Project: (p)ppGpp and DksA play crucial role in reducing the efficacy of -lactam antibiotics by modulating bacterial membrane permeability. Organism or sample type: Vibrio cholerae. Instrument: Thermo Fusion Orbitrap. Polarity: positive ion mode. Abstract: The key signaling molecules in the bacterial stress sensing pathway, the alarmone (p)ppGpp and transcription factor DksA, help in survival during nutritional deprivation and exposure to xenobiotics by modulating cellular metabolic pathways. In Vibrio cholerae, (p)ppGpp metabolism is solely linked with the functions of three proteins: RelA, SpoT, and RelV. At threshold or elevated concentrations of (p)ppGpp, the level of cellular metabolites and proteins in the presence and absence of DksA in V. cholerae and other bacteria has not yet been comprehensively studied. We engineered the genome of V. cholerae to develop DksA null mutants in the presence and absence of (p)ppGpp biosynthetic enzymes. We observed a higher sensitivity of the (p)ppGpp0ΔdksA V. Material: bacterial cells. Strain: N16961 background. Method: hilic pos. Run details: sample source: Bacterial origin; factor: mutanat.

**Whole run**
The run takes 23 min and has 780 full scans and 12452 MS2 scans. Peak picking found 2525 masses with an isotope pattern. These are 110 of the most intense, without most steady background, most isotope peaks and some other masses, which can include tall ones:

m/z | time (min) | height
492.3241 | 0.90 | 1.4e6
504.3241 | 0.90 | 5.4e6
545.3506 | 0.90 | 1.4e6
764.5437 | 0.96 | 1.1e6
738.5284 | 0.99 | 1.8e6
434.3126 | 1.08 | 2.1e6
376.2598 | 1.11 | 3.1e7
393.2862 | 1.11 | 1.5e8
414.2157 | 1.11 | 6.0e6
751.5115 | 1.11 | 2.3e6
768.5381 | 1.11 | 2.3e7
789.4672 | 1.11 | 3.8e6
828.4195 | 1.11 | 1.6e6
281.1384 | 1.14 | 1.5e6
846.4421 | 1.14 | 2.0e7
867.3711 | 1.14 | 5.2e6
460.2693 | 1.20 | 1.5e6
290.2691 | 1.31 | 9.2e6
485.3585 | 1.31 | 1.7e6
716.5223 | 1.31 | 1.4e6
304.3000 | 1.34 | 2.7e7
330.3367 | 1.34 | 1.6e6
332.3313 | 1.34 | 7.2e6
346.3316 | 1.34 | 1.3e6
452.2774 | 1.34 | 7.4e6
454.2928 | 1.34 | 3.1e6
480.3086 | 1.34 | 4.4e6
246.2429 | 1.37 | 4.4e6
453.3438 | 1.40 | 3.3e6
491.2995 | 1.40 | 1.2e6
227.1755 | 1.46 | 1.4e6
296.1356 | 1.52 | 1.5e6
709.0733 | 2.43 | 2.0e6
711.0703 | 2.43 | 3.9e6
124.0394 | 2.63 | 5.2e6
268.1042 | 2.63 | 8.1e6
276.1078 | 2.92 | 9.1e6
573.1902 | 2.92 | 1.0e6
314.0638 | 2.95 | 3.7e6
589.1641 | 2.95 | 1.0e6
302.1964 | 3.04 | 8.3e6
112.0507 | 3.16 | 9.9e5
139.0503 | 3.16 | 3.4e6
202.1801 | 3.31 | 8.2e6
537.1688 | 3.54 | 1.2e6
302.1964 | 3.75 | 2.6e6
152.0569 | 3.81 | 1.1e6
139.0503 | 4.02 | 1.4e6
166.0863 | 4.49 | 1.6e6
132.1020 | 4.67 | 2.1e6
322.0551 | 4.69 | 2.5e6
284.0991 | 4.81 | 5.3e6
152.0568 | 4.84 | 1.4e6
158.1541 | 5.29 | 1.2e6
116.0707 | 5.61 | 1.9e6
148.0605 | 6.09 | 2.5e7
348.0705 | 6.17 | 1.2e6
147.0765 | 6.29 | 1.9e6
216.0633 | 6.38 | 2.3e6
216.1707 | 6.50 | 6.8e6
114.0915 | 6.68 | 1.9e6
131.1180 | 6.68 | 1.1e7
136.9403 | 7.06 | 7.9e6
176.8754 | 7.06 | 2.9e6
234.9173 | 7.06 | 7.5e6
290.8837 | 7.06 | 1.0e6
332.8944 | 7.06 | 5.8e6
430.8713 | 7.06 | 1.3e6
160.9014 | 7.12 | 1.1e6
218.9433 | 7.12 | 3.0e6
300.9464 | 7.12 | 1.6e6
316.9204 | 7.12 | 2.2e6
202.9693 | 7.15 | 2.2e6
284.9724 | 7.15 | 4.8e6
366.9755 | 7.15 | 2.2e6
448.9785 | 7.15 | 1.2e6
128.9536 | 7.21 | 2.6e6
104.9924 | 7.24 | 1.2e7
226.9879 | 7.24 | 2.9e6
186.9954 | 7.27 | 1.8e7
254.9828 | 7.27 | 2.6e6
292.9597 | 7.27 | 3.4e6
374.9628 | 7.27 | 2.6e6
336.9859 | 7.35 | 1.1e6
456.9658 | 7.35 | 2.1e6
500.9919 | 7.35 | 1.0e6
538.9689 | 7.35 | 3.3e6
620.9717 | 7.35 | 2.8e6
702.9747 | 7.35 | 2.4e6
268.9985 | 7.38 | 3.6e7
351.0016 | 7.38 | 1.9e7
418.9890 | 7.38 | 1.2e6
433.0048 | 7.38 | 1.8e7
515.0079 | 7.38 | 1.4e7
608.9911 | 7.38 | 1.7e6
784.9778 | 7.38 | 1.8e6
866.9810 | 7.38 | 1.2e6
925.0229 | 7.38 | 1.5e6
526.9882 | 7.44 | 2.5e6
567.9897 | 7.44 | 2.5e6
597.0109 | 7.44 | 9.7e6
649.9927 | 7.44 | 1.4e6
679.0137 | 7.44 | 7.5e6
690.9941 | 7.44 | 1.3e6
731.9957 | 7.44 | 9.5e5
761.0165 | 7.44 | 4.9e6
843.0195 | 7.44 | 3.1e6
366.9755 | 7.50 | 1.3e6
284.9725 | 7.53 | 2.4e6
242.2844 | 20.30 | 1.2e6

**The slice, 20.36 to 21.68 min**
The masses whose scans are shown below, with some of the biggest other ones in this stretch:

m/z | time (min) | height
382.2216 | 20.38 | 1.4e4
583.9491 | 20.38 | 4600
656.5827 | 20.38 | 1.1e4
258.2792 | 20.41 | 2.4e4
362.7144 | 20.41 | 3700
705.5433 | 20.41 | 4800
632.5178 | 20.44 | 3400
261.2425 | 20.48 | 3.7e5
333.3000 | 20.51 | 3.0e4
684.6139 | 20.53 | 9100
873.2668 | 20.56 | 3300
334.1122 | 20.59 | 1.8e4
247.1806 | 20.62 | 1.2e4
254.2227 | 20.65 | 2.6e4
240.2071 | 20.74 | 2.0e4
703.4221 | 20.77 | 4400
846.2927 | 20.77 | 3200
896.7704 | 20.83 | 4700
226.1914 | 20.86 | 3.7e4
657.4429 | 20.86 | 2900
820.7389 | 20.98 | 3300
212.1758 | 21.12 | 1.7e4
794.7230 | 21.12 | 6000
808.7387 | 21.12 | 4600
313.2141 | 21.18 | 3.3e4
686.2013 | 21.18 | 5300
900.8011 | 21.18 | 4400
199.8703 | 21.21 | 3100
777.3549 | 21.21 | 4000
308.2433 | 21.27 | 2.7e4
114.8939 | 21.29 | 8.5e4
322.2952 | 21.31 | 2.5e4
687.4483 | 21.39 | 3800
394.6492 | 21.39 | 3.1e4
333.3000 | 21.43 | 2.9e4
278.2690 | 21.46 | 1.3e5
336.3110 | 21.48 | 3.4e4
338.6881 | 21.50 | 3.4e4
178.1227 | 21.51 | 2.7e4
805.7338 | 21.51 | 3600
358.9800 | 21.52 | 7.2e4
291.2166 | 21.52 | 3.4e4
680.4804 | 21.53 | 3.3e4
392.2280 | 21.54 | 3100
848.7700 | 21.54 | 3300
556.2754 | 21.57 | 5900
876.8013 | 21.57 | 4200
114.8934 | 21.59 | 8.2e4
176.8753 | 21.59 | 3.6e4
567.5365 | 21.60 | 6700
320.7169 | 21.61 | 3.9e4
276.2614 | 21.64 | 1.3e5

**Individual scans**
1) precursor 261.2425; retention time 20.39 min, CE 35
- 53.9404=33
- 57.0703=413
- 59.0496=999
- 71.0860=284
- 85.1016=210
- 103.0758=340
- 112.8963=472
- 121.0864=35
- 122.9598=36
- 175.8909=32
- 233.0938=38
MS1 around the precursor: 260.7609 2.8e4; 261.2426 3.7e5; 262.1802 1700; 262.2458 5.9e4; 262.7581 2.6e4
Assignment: Likely formula C15H32O3 ([M+H]+, ion C15H33O3+).
Peak formulas, by exact mass:
  57.0703 = C4H9+
  59.0496 = C3H7O+
  71.0860 = C5H11+ loss of C10H22O3
  85.1016 = C6H13+ loss of C9H20O3
  103.0758 = C5H11O2+ loss of C10H22O
Chance of each structure for C15H32O3 [M+H]+:
  1-[2-(2-methoxyethoxy)ethoxy]decane, CCCCCCCCCCOCCOCCOC, p=45%
  not listed, p=55%

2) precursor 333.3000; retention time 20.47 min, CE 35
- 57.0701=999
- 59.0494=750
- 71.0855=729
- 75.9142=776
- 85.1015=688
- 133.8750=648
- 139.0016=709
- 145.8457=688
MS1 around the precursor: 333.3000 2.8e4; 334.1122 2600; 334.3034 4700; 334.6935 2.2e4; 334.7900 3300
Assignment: Ion formula C19H41O4+; adduct and structure open.
Peak formulas, by exact mass:
  57.0701 = C4H9+
  59.0494 = C3H7O+
  71.0855 = C5H11+
  85.1015 = C6H13+
Chance of each structure for C19H40O4 [M+H]+:
  2-[2-(2-tridecoxyethoxy)ethoxy]ethanol, CCCCCCCCCCCCCOCCOCCOCCO, p=42%
  not listed, p=58%

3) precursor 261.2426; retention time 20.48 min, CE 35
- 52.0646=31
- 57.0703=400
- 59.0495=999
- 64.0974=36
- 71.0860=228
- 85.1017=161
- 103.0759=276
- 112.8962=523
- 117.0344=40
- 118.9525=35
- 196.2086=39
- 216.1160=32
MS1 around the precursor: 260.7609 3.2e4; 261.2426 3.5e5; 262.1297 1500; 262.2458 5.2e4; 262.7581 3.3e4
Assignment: Likely formula C15H32O3 ([M+H]+, ion C15H33O3+). Class: Organooxygen compounds.
Peak formulas, by exact mass:
  57.0703 = C4H9+
  59.0495 = C3H7O+
  71.0860 = C5H11+ loss of C10H22O3
  85.1017 = C6H13+ loss of C9H20O3
  103.0759 = C5H11O2+ loss of C10H22O
Chance of each structure for C15H32O3 [M+H]+:
  1-[2-(2-methoxyethoxy)ethoxy]decane, CCCCCCCCCCOCCOCCOC, p=45%
  not listed, p=55%

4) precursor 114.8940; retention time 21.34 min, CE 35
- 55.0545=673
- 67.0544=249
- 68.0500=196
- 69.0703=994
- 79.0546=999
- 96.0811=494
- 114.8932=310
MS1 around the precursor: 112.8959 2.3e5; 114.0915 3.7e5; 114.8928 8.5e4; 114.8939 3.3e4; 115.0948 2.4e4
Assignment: Formula: undetermined. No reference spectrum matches.

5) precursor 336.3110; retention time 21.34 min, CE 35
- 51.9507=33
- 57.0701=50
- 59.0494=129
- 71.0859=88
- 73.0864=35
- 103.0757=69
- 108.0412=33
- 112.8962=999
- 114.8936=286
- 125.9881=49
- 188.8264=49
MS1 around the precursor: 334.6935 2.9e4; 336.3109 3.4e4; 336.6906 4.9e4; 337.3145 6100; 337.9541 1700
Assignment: Best ion formula, uncertain: C18H42NO4+. Much of the strong signal is not assigned to this ion. The spectrum may be mixed.

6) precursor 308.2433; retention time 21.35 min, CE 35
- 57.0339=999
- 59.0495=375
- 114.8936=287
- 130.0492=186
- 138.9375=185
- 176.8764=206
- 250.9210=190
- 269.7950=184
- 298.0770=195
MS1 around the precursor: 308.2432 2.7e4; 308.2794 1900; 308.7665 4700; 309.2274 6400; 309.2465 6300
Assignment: Best ion formula, uncertain: C15H34NO5+. This scan alone may not settle the call.

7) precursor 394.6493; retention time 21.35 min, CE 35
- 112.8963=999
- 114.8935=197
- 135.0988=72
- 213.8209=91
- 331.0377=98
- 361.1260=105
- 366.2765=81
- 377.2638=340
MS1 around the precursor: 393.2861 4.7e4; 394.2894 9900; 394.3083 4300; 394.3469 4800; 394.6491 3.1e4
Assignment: Likely inorganic or metal-containing ion. This scan alone may not settle the call.

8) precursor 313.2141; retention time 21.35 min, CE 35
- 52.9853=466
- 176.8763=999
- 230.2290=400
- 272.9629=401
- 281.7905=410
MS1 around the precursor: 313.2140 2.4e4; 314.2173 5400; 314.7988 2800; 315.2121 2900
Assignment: Ion formula C16H34KO3+; adduct and structure open. Another ion of the same compound would help confirm this. Much of the strong signal is not assigned to this ion.

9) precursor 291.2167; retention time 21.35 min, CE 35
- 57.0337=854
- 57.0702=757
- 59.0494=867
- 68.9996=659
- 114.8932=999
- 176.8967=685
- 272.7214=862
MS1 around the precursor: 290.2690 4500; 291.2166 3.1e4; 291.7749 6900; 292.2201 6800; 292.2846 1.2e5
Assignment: Best ion formula, uncertain: C15H31O5+. This scan alone may not settle the call. Much of the strong signal is not assigned to this ion.

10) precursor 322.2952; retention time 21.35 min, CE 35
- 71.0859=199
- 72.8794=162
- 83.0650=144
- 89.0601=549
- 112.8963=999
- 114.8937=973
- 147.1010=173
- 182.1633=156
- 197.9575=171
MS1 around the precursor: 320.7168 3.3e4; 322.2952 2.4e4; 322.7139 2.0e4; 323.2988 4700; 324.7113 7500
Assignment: Formula: undetermined. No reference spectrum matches.

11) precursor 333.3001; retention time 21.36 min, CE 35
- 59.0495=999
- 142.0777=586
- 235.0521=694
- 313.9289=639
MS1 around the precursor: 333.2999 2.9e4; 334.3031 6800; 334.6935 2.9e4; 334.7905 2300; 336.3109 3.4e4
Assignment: Best ion formula, uncertain: C19H41O4+. This scan alone may not settle the call.

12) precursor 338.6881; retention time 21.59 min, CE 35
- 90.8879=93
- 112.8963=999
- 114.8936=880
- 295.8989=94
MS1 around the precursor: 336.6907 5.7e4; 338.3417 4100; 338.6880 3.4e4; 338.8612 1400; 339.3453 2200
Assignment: Likely inorganic or metal-containing ion.

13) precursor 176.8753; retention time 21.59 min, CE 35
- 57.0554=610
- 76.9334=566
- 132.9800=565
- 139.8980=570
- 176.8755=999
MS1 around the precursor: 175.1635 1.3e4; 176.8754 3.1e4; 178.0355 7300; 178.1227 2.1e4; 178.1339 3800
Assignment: Likely inorganic or metal-containing ion.

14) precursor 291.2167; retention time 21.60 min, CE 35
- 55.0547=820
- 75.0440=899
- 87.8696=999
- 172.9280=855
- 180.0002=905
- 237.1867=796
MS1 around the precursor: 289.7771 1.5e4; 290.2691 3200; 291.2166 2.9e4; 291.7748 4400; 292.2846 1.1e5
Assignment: Best ion formula, uncertain: C15H31O5+. Much of the strong signal is not assigned to this ion.

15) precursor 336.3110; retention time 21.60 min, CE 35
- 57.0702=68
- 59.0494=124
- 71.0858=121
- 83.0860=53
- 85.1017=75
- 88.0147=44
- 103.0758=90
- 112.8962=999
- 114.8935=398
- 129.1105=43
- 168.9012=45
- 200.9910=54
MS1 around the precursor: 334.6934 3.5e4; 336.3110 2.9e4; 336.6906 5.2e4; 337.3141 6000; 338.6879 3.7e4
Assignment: Best ion formula, uncertain: C18H42NO4+. Much of the strong signal is not assigned to this ion. The spectrum may be mixed.

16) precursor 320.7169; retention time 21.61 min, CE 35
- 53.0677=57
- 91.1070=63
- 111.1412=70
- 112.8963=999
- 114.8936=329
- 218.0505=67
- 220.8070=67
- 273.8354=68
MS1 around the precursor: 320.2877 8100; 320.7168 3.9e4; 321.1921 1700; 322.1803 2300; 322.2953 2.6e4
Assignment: Likely inorganic or metal-containing ion.

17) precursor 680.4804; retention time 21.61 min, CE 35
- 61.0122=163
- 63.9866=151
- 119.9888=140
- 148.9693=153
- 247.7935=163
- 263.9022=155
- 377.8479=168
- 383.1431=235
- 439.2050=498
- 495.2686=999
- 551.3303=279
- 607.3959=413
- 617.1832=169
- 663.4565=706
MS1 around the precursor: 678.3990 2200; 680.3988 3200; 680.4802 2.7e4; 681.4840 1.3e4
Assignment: Likely formula C42H63O4P ([M+NH4]+, ion C42H67NO4P+).
Peak formulas, by exact mass:
  383.1431 = C22H24O4P+
  439.2050 = C26H32O4P+
  495.2686 = C30H40O4P+ loss of C12H27N
  551.3303 = C34H48O4P+ loss of C8H19N
  607.3959 = C38H56O4P+ loss of C4H11N
  663.4565 = C42H64O4P+ loss of NH3

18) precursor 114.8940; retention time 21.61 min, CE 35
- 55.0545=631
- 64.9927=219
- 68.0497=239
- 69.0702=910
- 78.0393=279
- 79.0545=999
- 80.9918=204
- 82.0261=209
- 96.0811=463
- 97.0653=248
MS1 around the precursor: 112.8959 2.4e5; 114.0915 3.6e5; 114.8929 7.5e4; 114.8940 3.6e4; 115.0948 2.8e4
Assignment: Formula: undetermined. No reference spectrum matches.

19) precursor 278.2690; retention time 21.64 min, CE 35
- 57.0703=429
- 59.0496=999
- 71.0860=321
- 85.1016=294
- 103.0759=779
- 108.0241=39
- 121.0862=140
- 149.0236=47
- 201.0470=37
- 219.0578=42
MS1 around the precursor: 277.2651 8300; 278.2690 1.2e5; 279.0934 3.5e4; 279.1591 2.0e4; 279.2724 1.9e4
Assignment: Tentatively 1-[2-(2-methoxyethoxy)ethoxy]decane, CCCCCCCCCCOCCOCCOC or a related isomer (C15H32O3, [M+NH4]+).
Peak formulas, by exact mass:
  57.0703 = C4H9+
  59.0496 = C3H7O+
  71.0860 = C5H11+
  85.1016 = C6H13+
  103.0759 = C5H11O2+
  121.0862 = C5H13O3+ loss of C10H23N

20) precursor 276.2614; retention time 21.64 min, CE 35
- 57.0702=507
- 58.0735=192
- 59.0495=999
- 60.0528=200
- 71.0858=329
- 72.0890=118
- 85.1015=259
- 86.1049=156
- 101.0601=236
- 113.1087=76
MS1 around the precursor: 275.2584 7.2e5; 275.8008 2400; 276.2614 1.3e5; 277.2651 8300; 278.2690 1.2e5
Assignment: Likely formula C16H34O3 ([M+H]+, ion C16H35O3+). What was isolated is the M+1 isotope of that ion.

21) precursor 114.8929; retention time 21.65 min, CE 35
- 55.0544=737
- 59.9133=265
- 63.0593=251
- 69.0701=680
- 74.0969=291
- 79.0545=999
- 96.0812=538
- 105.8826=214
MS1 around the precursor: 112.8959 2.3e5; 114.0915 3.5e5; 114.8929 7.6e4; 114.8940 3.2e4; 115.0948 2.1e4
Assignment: Formula: undetermined. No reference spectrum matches.

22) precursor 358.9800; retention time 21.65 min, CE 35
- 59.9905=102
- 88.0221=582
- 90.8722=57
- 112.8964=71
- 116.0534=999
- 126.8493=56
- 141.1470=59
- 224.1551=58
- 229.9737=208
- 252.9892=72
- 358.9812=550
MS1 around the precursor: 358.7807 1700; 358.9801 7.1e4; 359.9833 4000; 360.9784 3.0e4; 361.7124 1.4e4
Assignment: Probably not a sample metabolite as such: aluminium adduct ion, AlC15H8O7S+.

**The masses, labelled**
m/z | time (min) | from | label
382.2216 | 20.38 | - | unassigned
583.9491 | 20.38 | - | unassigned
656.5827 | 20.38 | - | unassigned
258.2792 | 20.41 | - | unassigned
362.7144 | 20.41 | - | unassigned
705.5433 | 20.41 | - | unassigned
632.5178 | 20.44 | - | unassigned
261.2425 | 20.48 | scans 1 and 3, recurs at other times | probably C15H32O3 [M+H]+ (perhaps background, or a peak's tail)
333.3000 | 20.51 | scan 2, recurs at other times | C19H41O4+ (perhaps background, or a peak's tail)
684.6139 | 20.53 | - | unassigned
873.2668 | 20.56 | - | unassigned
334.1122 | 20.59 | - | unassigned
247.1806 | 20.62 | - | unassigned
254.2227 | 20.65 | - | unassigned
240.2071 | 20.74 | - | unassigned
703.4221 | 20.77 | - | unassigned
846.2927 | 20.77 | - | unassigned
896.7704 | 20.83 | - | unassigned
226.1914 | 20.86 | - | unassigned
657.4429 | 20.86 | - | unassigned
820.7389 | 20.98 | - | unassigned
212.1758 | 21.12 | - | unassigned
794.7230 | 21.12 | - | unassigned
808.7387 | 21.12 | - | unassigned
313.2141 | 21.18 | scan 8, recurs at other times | probably C16H34KO3+ (the spectrum may be mixed) (perhaps background, or a peak's tail)
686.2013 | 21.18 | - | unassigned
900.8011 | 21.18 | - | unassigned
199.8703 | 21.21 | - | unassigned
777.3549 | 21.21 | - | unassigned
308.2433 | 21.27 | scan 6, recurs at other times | tentatively C15H34NO5+ (perhaps background, or a peak's tail)
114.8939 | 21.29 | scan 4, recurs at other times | unassigned (perhaps background, or a peak's tail)
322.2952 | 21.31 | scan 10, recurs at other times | unassigned (perhaps background, or a peak's tail)
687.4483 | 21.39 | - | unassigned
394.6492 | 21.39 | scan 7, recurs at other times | probably an inorganic or metal-containing ion (perhaps background, or a peak's tail)
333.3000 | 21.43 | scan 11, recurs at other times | tentatively C19H41O4+ (perhaps background, or a peak's tail)
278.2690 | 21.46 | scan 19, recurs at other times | tentatively 1-[2-(2-methoxyethoxy)ethoxy]decane or an isomer, C15H32O3 [M+NH4]+, usually a lab contaminant (perhaps background, or a peak's tail)
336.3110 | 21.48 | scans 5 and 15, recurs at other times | tentatively C18H42NO4+ (the spectrum may be mixed) (perhaps background, or a peak's tail)
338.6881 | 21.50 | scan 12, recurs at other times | probably an inorganic or metal-containing ion (perhaps background, or a peak's tail)
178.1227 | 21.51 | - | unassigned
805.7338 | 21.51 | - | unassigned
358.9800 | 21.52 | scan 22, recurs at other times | probably an aluminium adduct ion (perhaps background, or a peak's tail)
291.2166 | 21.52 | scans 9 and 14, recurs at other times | tentatively C15H31O5+ (the spectrum may be mixed) (perhaps background, or a peak's tail)
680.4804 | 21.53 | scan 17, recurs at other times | probably C42H63O4P [M+NH4]+ (perhaps background, or a peak's tail)
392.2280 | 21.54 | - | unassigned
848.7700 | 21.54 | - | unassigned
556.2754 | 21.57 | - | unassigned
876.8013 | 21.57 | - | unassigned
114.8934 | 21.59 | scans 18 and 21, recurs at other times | unassigned (perhaps background, or a peak's tail)
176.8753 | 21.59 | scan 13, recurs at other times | probably an inorganic or metal-containing ion (perhaps background, or a peak's tail)
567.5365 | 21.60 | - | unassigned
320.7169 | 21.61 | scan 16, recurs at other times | probably an inorganic or metal-containing ion (perhaps background, or a peak's tail)
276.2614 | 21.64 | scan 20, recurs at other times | perhaps an isotope peak of C16H35O3+ (perhaps background, or a peak's tail)